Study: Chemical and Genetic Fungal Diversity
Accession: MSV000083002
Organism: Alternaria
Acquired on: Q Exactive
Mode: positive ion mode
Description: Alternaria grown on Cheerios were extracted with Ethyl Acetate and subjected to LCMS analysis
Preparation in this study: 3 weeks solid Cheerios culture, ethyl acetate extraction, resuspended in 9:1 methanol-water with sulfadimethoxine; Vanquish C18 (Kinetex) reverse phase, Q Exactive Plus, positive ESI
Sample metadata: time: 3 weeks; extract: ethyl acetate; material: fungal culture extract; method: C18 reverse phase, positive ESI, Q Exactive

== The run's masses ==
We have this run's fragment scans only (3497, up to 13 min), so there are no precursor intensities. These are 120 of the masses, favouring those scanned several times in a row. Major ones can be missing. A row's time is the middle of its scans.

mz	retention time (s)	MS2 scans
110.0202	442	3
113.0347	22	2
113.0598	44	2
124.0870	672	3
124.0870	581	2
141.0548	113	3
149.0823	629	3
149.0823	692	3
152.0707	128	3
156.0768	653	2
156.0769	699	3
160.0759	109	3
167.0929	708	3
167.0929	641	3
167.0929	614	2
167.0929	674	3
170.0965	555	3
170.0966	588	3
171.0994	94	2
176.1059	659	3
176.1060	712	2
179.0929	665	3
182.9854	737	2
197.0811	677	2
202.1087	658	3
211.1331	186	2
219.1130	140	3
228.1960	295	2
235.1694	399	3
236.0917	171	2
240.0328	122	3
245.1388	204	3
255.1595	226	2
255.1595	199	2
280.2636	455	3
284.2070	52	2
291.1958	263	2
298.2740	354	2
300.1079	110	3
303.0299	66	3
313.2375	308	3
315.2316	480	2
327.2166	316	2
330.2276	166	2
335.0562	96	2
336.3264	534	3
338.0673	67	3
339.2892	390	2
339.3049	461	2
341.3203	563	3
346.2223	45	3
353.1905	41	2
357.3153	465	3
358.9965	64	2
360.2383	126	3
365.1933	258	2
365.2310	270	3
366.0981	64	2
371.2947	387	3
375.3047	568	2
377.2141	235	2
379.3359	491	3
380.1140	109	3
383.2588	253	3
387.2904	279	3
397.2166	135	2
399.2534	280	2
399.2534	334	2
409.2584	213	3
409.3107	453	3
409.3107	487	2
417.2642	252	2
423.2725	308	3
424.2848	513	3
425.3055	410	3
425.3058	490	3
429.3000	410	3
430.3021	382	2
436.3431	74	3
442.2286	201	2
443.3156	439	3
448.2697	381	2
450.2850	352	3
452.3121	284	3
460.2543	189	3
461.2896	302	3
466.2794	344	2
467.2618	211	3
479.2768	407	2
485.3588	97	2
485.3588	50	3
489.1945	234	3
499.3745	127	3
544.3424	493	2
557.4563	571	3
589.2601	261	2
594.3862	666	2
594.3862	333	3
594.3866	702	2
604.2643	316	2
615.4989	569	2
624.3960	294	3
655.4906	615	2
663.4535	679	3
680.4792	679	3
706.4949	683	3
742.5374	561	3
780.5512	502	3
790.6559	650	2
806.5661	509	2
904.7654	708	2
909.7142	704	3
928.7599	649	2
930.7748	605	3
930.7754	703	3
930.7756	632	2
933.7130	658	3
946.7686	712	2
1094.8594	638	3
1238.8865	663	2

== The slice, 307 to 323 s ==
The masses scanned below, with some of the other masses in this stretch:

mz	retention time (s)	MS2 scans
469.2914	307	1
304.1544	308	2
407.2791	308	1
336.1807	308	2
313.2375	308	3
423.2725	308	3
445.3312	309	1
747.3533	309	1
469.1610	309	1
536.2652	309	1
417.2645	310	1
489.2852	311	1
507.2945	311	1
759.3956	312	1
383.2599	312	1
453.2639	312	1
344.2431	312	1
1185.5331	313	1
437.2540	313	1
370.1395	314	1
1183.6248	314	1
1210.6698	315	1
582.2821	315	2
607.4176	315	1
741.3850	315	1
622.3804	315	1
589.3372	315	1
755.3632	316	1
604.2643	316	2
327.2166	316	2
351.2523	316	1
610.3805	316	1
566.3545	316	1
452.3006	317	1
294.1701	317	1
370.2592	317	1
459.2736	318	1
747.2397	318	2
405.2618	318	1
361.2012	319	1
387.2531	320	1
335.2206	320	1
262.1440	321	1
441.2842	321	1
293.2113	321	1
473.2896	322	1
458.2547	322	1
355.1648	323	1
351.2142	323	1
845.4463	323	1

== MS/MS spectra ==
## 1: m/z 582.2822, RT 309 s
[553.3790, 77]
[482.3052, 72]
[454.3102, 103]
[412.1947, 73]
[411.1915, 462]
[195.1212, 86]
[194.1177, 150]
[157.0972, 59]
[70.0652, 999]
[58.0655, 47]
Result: C31H40N3O8+; most likely C31H39N3O8 as [M+H]+. No structure assigned. Another ion of the same compound would help confirm this. (p = 0.72).
Fragment ions:
  m/z 411.1915 C23H27N2O5+
  m/z 194.1177 C11H16NO2+
  m/z 157.0972 C7H13N2O2+
  m/z 70.0652 C4H8N+
  m/z 58.0655 C3H8N+

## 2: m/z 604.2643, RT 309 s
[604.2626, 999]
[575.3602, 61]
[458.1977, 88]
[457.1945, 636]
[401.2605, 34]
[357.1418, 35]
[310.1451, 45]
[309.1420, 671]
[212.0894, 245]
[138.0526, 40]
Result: Comes out with scan 1, and the two masses fit one molecule, C31H39N3O8, as [M+H]+ there and [M+Na]+ here. The ion is then C31H39N3NaO8+.
Fragment ions:
  m/z 604.2626 precursor
  m/z 457.1945 C22H30N2NaO7+
  m/z 401.2605 C27H33N2O+
  m/z 357.1418 C17H22N2NaO5+
  m/z 309.1420 C13H22N2NaO5+
  m/z 212.0894 C8H15NNaO4+
  m/z 138.0526 C5H9NNaO2+

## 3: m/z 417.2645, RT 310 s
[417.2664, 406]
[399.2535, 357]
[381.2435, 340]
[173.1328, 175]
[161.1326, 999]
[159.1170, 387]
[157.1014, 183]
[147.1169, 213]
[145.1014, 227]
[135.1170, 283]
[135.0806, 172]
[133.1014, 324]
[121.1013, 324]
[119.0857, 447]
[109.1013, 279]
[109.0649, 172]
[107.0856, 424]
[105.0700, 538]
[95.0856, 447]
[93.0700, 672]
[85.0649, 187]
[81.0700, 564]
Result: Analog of terpestacin (CC1=CCC2(C)C(=O)C(=O)C(=C(C)CO)C2CCC(C)C(O)CCC(C)=CCC1); mass difference +13.9793, +O -H2. Ion C25H37O5+, neutral C25H36O5. Probably CH2 oxidized to a carbonyl; the site is not known. The scaffold is a hypothesis.
Fragment ions:
  m/z 417.2664 precursor
  m/z 399.2535 C25H35O4+
  m/z 381.2435 C25H33O3+
  m/z 173.1328 C13H17+
  m/z 161.1326 C12H17+
  m/z 159.1170 C12H15+
  m/z 157.1014 C12H13+
  m/z 147.1169 C11H15+
  m/z 145.1014 C11H13+
  m/z 135.1170 C10H15+
  m/z 135.0806 C9H11O+
  m/z 119.0857 C9H11+
  m/z 109.1013 C8H13+
  m/z 109.0649 C7H9O+
  m/z 107.0856 C8H11+
  m/z 105.0700 C8H9+
  m/z 95.0856 C7H11+
  m/z 93.0700 C7H9+
  m/z 81.0700 C6H9+

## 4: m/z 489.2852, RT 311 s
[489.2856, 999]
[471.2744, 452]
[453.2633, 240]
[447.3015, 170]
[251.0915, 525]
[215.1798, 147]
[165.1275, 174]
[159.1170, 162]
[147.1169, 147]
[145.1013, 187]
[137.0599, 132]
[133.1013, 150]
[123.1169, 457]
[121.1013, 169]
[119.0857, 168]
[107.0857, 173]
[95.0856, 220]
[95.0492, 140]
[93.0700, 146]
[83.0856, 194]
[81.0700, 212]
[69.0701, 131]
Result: Ion formula probably C28H41O7+. (p = 0.81).
Fragment ions:
  m/z 489.2856 precursor
  m/z 471.2744 C28H39O6+
  m/z 453.2633 C28H37O5+
  m/z 251.0915 C13H15O5+
  m/z 215.1798 C16H23+
  m/z 165.1275 C11H17O+
  m/z 159.1170 C12H15+
  m/z 147.1169 C11H15+
  m/z 145.1013 C11H13+
  m/z 137.0599 C8H9O2+
  m/z 119.0857 C9H11+
  m/z 107.0857 C8H11+
  m/z 95.0856 C7H11+
  m/z 95.0492 C6H7O+
  m/z 93.0700 C7H9+
  m/z 83.0856 C6H11+
  m/z 81.0700 C6H9+
  m/z 69.0701 C5H9+

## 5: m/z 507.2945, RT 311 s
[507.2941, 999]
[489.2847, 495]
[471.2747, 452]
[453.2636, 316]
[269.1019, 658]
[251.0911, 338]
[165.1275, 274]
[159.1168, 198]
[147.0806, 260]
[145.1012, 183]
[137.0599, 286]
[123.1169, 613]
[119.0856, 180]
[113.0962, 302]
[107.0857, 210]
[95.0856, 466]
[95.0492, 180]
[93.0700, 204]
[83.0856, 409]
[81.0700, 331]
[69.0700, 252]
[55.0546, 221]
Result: Composition C28H43O8+; not identified further. (p = 0.98).
Fragment ions:
  m/z 507.2941 precursor
  m/z 489.2847 C28H41O7+
  m/z 471.2747 C28H39O6+
  m/z 453.2636 C28H37O5+
  m/z 269.1019 C13H17O6+
  m/z 251.0911 C13H15O5+
  m/z 165.1275 C11H17O+
  m/z 159.1168 C12H15+
  m/z 147.0806 C10H11O+
  m/z 145.1012 C11H13+
  m/z 137.0599 C8H9O2+
  m/z 119.0856 C9H11+
  m/z 113.0962 C7H13O+
  m/z 107.0857 C8H11+
  m/z 95.0856 C7H11+
  m/z 95.0492 C6H7O+
  m/z 93.0700 C7H9+
  m/z 83.0856 C6H11+
  m/z 81.0700 C6H9+
  m/z 69.0700 C5H9+
  m/z 55.0546 C4H7+

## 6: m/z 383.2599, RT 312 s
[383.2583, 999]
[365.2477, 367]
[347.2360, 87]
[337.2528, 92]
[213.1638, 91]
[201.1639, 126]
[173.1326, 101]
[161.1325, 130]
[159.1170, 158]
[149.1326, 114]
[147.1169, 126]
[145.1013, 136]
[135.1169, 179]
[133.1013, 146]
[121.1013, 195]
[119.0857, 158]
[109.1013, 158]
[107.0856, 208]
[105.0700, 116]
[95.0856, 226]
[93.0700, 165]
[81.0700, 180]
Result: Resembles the [M+H]+ spectrum of 9-acetyl-17-hydroxy-10,14-dimethyl-20-oxahexacyclo[11.9.0.0<2,10>.0<4,9>.0<14, 19>.0<19,21>]docosane (CC(=O)C12CCCCC1CC1C3CC4OC45CC(O)CCC5(C)C3CCC12C, m/z 387.2894); the precursor differs by -H4. Ion C25H35O3+, neutral C25H34O3. The scaffold is a hypothesis.
Fragment ions:
  m/z 383.2583 precursor
  m/z 365.2477 C25H33O2+
  m/z 347.2360 C25H31O+
  m/z 213.1638 C16H21+
  m/z 201.1639 C15H21+
  m/z 173.1326 C13H17+
  m/z 161.1325 C12H17+
  m/z 159.1170 C12H15+
  m/z 149.1326 C11H17+
  m/z 147.1169 C11H15+
  m/z 145.1013 C11H13+
  m/z 135.1169 C10H15+
  m/z 119.0857 C9H11+
  m/z 109.1013 C8H13+
  m/z 107.0856 C8H11+
  m/z 105.0700 C8H9+
  m/z 95.0856 C7H11+
  m/z 93.0700 C7H9+
  m/z 81.0700 C6H9+

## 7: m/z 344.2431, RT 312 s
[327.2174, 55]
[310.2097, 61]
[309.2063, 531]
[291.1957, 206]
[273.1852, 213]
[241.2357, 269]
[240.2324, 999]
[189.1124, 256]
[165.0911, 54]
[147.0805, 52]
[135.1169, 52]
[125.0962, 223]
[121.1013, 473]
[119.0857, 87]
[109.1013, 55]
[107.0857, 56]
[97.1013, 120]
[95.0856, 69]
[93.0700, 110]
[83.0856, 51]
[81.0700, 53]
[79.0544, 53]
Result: Composition C18H34NO5+; not identified further. (p = 1.00).
Fragment ions:
  m/z 327.2174 C18H31O5+
  m/z 309.2063 C18H29O4+
  m/z 291.1957 C18H27O3+
  m/z 273.1852 C18H25O2+
  m/z 240.2324 C15H30NO+
  m/z 189.1124 C9H17O4+
  m/z 165.0911 C10H13O2+
  m/z 147.0805 C10H11O+
  m/z 135.1169 C10H15+
  m/z 125.0962 C8H13O+
  m/z 119.0857 C9H11+
  m/z 109.1013 C8H13+
  m/z 107.0857 C8H11+
  m/z 97.1013 C7H13+
  m/z 95.0856 C7H11+
  m/z 93.0700 C7H9+
  m/z 83.0856 C6H11+
  m/z 81.0700 C6H9+
  m/z 79.0544 C6H7+

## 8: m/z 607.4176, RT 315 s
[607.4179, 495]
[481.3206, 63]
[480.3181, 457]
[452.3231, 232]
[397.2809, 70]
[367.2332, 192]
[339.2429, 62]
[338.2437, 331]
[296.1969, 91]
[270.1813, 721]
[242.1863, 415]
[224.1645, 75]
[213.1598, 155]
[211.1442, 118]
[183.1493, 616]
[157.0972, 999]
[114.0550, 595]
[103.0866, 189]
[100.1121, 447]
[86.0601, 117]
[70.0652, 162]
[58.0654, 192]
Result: C31H55N6O6+; most likely C31H54N6O6 as [M+H]+. No structure assigned. (p = 0.99).
Fragment ions:
  m/z 607.4179 precursor
  m/z 480.3181 C24H42N5O5+
  m/z 452.3231 C23H42N5O4+
  m/z 397.2809 C20H37N4O4+
  m/z 367.2332 C18H31N4O4+
  m/z 339.2429 C22H31N2O+
  m/z 338.2437 C18H32N3O3+
  m/z 296.1969 C15H26N3O3+
  m/z 270.1813 C13H24N3O3+
  m/z 242.1863 C12H24N3O2+
  m/z 224.1645 C13H22NO2+
  m/z 213.1598 C11H21N2O2+
  m/z 211.1442 C11H19N2O2+
  m/z 183.1493 C10H19N2O+
  m/z 157.0972 C7H13N2O2+
  m/z 114.0550 C5H8NO2+
  m/z 103.0866 C4H11N2O+
  m/z 100.1121 C6H14N+
  m/z 86.0601 C4H8NO+
  m/z 70.0652 C4H8N+
  m/z 58.0654 C3H8N+

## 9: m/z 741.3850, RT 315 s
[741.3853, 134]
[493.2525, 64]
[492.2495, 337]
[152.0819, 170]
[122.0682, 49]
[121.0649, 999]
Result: By mass alone: 152.0819 C7H10N3O+, 121.0649 C8H9O+.

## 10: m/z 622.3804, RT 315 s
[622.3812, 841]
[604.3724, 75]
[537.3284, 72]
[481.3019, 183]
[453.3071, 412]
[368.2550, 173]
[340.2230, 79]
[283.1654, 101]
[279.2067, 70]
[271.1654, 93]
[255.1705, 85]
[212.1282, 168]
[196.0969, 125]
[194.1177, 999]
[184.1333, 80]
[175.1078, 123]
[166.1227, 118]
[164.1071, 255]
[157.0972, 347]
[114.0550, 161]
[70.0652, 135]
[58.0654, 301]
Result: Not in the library, but it fragments like Destruxin B (CCC(C)C1NC(=O)C2CCCN2C(=O)C(CC(C)C)OC(=O)CCNC(=O)C(C)N(C)C(=O)C(C(C)C)N(C)C1=O) offset by +27.9949 = +CO. Likely C31H51N5O8, observed as [M+H]+. The scaffold is a hypothesis.
Fragment ions:
  m/z 622.3812 precursor
  m/z 481.3019 C24H41N4O6+
  m/z 453.3071 C23H41N4O5+
  m/z 368.2550 C19H34N3O4+
  m/z 340.2230 C17H30N3O4+
  m/z 283.1654 C14H23N2O4+
  m/z 271.1654 C13H23N2O4+
  m/z 255.1705 C13H23N2O3+
  m/z 212.1282 C11H18NO3+
  m/z 194.1177 C11H16NO2+
  m/z 184.1333 C10H18NO2+
  m/z 175.1078 C7H15N2O3+
  m/z 166.1227 C10H16NO+
  m/z 157.0972 C7H13N2O2+
  m/z 114.0550 C5H8NO2+
  m/z 70.0652 C4H8N+
  m/z 58.0654 C3H8N+

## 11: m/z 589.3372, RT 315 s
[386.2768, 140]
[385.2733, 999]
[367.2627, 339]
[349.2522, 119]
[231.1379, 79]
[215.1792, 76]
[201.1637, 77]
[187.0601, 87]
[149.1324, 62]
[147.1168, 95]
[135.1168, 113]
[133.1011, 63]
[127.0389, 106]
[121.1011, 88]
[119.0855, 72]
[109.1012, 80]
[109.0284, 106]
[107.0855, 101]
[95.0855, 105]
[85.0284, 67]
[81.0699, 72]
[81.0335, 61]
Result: C33H49O9+; most likely C33H48O9 as [M+H]+. No structure assigned. (p = 0.91).
Fragment ions:
  m/z 385.2733 C25H37O3+
  m/z 367.2627 C25H35O2+
  m/z 349.2522 C25H33O+
  m/z 231.1379 C15H19O2+
  m/z 215.1792 C16H23+
  m/z 201.1637 C15H21+
  m/z 187.0601 C8H11O5+
  m/z 149.1324 C11H17+
  m/z 147.1168 C11H15+
  m/z 135.1168 C10H15+
  m/z 127.0389 C6H7O3+
  m/z 119.0855 C9H11+
  m/z 109.1012 C8H13+
  m/z 109.0284 C6H5O2+
  m/z 107.0855 C8H11+
  m/z 95.0855 C7H11+
  m/z 85.0284 C4H5O2+
  m/z 81.0699 C6H9+
  m/z 81.0335 C5H5O+

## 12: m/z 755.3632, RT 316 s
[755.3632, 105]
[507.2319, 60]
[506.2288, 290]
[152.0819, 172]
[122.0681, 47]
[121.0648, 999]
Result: By mass alone: 152.0819 C7H10N3O+, 121.0648 C8H9O+. Tentative formulas, best first: C40H52N4NaO9+, score 0.11.

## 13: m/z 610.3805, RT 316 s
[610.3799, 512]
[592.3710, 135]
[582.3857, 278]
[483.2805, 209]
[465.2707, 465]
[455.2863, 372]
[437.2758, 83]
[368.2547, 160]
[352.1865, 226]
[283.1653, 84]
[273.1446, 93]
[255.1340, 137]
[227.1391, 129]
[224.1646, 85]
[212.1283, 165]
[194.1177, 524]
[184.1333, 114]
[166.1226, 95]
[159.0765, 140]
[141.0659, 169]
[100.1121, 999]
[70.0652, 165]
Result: C30H52N5O8+; most likely C30H51N5O8 as [M+H]+. No structure assigned. (p = 0.95). Class: Peptidomimetics.
Fragment ions:
  m/z 610.3799 precursor
  m/z 592.3710 C30H50N5O7+
  m/z 582.3857 C29H52N5O7+
  m/z 483.2805 C23H39N4O7+
  m/z 465.2707 C23H37N4O6+
  m/z 455.2863 C22H39N4O6+
  m/z 437.2758 C22H37N4O5+
  m/z 368.2547 C19H34N3O4+
  m/z 352.1865 C17H26N3O5+
  m/z 283.1653 C14H23N2O4+
  m/z 273.1446 C12H21N2O5+
  m/z 255.1340 C12H19N2O4+
  m/z 227.1391 C11H19N2O3+
  m/z 224.1646 C13H22NO2+
  m/z 212.1283 C11H18NO3+
  m/z 194.1177 C11H16NO2+
  m/z 184.1333 C10H18NO2+
  m/z 166.1226 C10H16NO+
  m/z 159.0765 C6H11N2O3+
  m/z 141.0659 C6H9N2O2+
  m/z 100.1121 C6H14N+
  m/z 70.0652 C4H8N+

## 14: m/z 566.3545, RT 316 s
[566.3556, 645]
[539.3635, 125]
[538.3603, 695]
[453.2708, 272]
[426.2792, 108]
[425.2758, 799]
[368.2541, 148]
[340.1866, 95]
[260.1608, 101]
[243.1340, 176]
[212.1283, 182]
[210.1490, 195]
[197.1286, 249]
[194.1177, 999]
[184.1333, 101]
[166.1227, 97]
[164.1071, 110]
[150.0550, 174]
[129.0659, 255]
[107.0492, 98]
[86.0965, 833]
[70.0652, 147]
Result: C28H48N5O7+; most likely C28H47N5O7 as [M+H]+. No structure assigned. (p = 1.00).
Fragment ions:
  m/z 566.3556 precursor
  m/z 538.3603 C27H48N5O6+
  m/z 453.2708 C22H37N4O6+
  m/z 425.2758 C21H37N4O5+
  m/z 368.2541 C19H34N3O4+
  m/z 340.1866 C16H26N3O5+
  m/z 260.1608 C11H22N3O4+
  m/z 243.1340 C11H19N2O4+
  m/z 212.1283 C11H18NO3+
  m/z 210.1490 C12H20NO2+
  m/z 197.1286 C10H17N2O2+
  m/z 194.1177 C11H16NO2+
  m/z 184.1333 C10H18NO2+
  m/z 166.1227 C10H16NO+
  m/z 164.1071 C10H14NO+
  m/z 150.0550 C8H8NO2+
  m/z 129.0659 C5H9N2O2+
  m/z 107.0492 C7H7O+
  m/z 86.0965 C5H12N+
  m/z 70.0652 C4H8N+

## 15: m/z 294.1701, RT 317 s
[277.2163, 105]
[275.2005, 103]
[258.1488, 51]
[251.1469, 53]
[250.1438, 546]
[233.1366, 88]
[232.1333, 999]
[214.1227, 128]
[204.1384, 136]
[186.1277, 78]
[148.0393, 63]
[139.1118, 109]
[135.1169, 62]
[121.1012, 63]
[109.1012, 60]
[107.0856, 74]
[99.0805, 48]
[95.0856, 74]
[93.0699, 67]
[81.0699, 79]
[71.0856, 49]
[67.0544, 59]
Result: Composition C16H24NO4+; not identified further. (p = 0.92).
Fragment ions:
  m/z 258.1488 C16H20NO2+
  m/z 250.1438 C14H20NO3+
  m/z 232.1333 C14H18NO2+
  m/z 214.1227 C14H16NO+
  m/z 204.1384 C13H18NO+
  m/z 186.1277 C13H16N+
  m/z 148.0393 C8H6NO2+
  m/z 139.1118 C9H15O+
  m/z 135.1169 C10H15+
  m/z 109.1012 C8H13+
  m/z 107.0856 C8H11+
  m/z 99.0805 C6H11O+
  m/z 95.0856 C7H11+
  m/z 93.0699 C7H9+
  m/z 81.0699 C6H9+
  m/z 71.0856 C5H11+
  m/z 67.0544 C5H7+

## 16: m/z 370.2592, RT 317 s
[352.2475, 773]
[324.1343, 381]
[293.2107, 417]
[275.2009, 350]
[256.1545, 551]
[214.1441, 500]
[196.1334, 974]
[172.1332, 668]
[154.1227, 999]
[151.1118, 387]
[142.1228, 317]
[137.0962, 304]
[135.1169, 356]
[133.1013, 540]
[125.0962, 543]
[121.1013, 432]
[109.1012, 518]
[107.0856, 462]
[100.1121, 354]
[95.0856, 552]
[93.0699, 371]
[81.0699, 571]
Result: Composition C20H36NO5+; not identified further. (p = 1.00).
Fragment ions:
  m/z 352.2475 C20H34NO4+
  m/z 293.2107 C18H29O3+
  m/z 275.2009 C18H27O2+
  m/z 256.1545 C13H22NO4+
  m/z 214.1441 C11H20NO3+
  m/z 196.1334 C11H18NO2+
  m/z 172.1332 C9H18NO2+
  m/z 154.1227 C9H16NO+
  m/z 151.1118 C10H15O+
  m/z 137.0962 C9H13O+
  m/z 135.1169 C10H15+
  m/z 125.0962 C8H13O+
  m/z 109.1012 C8H13+
  m/z 107.0856 C8H11+
  m/z 95.0856 C7H11+
  m/z 93.0699 C7H9+
  m/z 81.0699 C6H9+

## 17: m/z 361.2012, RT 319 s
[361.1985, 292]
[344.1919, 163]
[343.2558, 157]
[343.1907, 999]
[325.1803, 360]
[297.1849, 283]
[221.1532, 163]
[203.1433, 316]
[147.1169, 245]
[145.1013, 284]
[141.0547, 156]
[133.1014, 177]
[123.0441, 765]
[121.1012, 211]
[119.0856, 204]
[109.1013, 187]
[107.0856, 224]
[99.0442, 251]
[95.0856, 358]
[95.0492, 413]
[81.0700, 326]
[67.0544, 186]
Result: Composition C21H29O5+; not identified further. (p = 1.00).
Fragment ions:
  m/z 361.1985 precursor
  m/z 343.1907 C21H27O4+
  m/z 325.1803 C21H25O3+
  m/z 297.1849 C20H25O2+
  m/z 221.1532 C14H21O2+
  m/z 203.1433 C14H19O+
  m/z 147.1169 C11H15+
  m/z 145.1013 C11H13+
  m/z 141.0547 C7H9O3+
  m/z 123.0441 C7H7O2+
  m/z 119.0856 C9H11+
  m/z 109.1013 C8H13+
  m/z 107.0856 C8H11+
  m/z 99.0442 C5H7O2+
  m/z 95.0856 C7H11+
  m/z 95.0492 C6H7O+
  m/z 81.0700 C6H9+
  m/z 67.0544 C5H7+

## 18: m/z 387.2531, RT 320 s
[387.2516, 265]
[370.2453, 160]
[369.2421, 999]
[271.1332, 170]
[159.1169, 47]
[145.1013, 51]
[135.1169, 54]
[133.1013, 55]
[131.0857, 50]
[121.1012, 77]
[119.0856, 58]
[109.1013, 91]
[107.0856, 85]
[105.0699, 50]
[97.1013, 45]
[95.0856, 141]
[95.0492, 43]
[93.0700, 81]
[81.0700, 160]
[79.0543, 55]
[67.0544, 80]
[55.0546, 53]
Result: Composition C24H35O4+; not identified further. (p = 0.99).
Fragment ions:
  m/z 387.2516 precursor
  m/z 369.2421 C24H33O3+
  m/z 271.1332 C17H19O3+
  m/z 159.1169 C12H15+
  m/z 145.1013 C11H13+
  m/z 135.1169 C10H15+
  m/z 131.0857 C10H11+
  m/z 119.0856 C9H11+
  m/z 109.1013 C8H13+
  m/z 107.0856 C8H11+
  m/z 105.0699 C8H9+
  m/z 97.1013 C7H13+
  m/z 95.0856 C7H11+
  m/z 95.0492 C6H7O+
  m/z 93.0700 C7H9+
  m/z 81.0700 C6H9+
  m/z 79.0543 C6H7+
  m/z 67.0544 C5H7+
  m/z 55.0546 C4H7+

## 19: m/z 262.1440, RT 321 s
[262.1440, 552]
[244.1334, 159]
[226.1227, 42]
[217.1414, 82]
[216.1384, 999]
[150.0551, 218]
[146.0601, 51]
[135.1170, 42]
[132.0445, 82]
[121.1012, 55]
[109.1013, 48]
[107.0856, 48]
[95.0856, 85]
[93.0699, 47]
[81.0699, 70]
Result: C15H20NO3+; most likely C15H19NO3 as [M+H]+. No structure assigned. (p = 0.84).
Fragment ions:
  m/z 262.1440 precursor
  m/z 244.1334 C15H18NO2+
  m/z 226.1227 C15H16NO+
  m/z 216.1384 C14H18NO+
  m/z 150.0551 C8H8NO2+
  m/z 146.0601 C9H8NO+
  m/z 135.1170 C10H15+
  m/z 132.0445 C8H6NO+
  m/z 109.1013 C8H13+
  m/z 107.0856 C8H11+
  m/z 95.0856 C7H11+
  m/z 93.0699 C7H9+
  m/z 81.0699 C6H9+

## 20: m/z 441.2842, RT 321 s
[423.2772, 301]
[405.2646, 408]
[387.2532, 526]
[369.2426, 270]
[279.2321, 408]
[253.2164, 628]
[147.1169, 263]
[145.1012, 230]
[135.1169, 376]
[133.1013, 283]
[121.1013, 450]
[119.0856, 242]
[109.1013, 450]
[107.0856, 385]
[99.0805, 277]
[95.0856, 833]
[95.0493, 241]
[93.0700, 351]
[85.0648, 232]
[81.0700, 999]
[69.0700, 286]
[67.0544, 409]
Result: Composition C24H41O7+; not identified further. (p = 0.91).
Fragment ions:
  m/z 405.2646 C24H37O5+
  m/z 387.2532 C24H35O4+
  m/z 369.2426 C24H33O3+
  m/z 279.2321 C18H31O2+
  m/z 253.2164 C16H29O2+
  m/z 147.1169 C11H15+
  m/z 145.1012 C11H13+
  m/z 135.1169 C10H15+
  m/z 119.0856 C9H11+
  m/z 109.1013 C8H13+
  m/z 107.0856 C8H11+
  m/z 99.0805 C6H11O+
  m/z 95.0856 C7H11+
  m/z 95.0493 C6H7O+
  m/z 93.0700 C7H9+
  m/z 85.0648 C5H9O+
  m/z 81.0700 C6H9+
  m/z 69.0700 C5H9+
  m/z 67.0544 C5H7+

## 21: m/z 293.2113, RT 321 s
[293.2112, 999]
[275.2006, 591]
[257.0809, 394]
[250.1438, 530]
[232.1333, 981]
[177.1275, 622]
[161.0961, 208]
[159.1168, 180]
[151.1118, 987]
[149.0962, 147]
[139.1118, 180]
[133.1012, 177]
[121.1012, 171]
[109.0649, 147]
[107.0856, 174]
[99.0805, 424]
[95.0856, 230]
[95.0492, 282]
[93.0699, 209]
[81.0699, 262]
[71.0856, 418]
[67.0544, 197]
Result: Composition C18H29O3+; not identified further. (p = 1.00).
Fragment ions:
  m/z 293.2112 precursor
  m/z 275.2006 C18H27O2+
  m/z 177.1275 C12H17O+
  m/z 161.0961 C11H13O+
  m/z 159.1168 C12H15+
  m/z 151.1118 C10H15O+
  m/z 149.0962 C10H13O+
  m/z 139.1118 C9H15O+
  m/z 109.0649 C7H9O+
  m/z 107.0856 C8H11+
  m/z 99.0805 C6H11O+
  m/z 95.0856 C7H11+
  m/z 95.0492 C6H7O+
  m/z 93.0699 C7H9+
  m/z 81.0699 C6H9+
  m/z 71.0856 C5H11+
  m/z 67.0544 C5H7+

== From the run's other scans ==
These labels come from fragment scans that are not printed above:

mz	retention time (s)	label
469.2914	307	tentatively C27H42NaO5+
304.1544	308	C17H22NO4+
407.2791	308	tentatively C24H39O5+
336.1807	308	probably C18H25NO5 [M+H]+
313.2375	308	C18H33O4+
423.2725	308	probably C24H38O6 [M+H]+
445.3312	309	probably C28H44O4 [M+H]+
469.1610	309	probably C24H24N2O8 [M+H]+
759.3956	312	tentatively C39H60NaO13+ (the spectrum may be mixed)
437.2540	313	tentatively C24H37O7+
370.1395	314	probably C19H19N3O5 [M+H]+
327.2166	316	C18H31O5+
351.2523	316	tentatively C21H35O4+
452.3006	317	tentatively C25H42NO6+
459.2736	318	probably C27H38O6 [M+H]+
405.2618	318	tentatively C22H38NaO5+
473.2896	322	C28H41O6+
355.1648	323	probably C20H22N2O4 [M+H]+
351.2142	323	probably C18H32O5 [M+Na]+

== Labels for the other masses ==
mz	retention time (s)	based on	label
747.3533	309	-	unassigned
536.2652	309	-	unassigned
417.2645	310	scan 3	C25H37O5+
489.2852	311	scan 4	tentatively C28H41O7+
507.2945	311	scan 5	C28H43O8+
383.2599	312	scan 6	probably C25H34O3 [M+H]+
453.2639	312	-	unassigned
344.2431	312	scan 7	C18H34NO5+
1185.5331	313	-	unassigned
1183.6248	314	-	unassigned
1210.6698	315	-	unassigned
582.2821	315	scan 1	probably C31H39N3O8 [M+H]+
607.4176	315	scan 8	probably C31H54N6O6 [M+H]+
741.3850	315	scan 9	unassigned
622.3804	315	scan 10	probably C31H51N5O8 [M+H]+
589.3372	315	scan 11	probably C33H48O9 [M+H]+
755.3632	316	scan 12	unassigned
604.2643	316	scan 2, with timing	probably [M+Na]+ of the molecule that gives 582.2821 (C31H39N3O8)
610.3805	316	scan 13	probably C30H51N5O8 [M+H]+
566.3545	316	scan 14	probably C28H47N5O7 [M+H]+
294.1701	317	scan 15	C16H24NO4+
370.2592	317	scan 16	C20H36NO5+
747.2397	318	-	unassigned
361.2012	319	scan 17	C21H29O5+
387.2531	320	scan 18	C24H35O4+
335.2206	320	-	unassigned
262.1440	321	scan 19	probably C15H19NO3 [M+H]+
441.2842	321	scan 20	C24H41O7+
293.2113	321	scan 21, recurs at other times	C18H29O3+ (perhaps background, or a peak's tail)
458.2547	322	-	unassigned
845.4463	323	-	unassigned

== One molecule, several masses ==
- At 315 s, 2 masses probably come from one molecule, C31H39N3O8: 582.2821 [M+H]+ and 604.2643 [M+Na]+.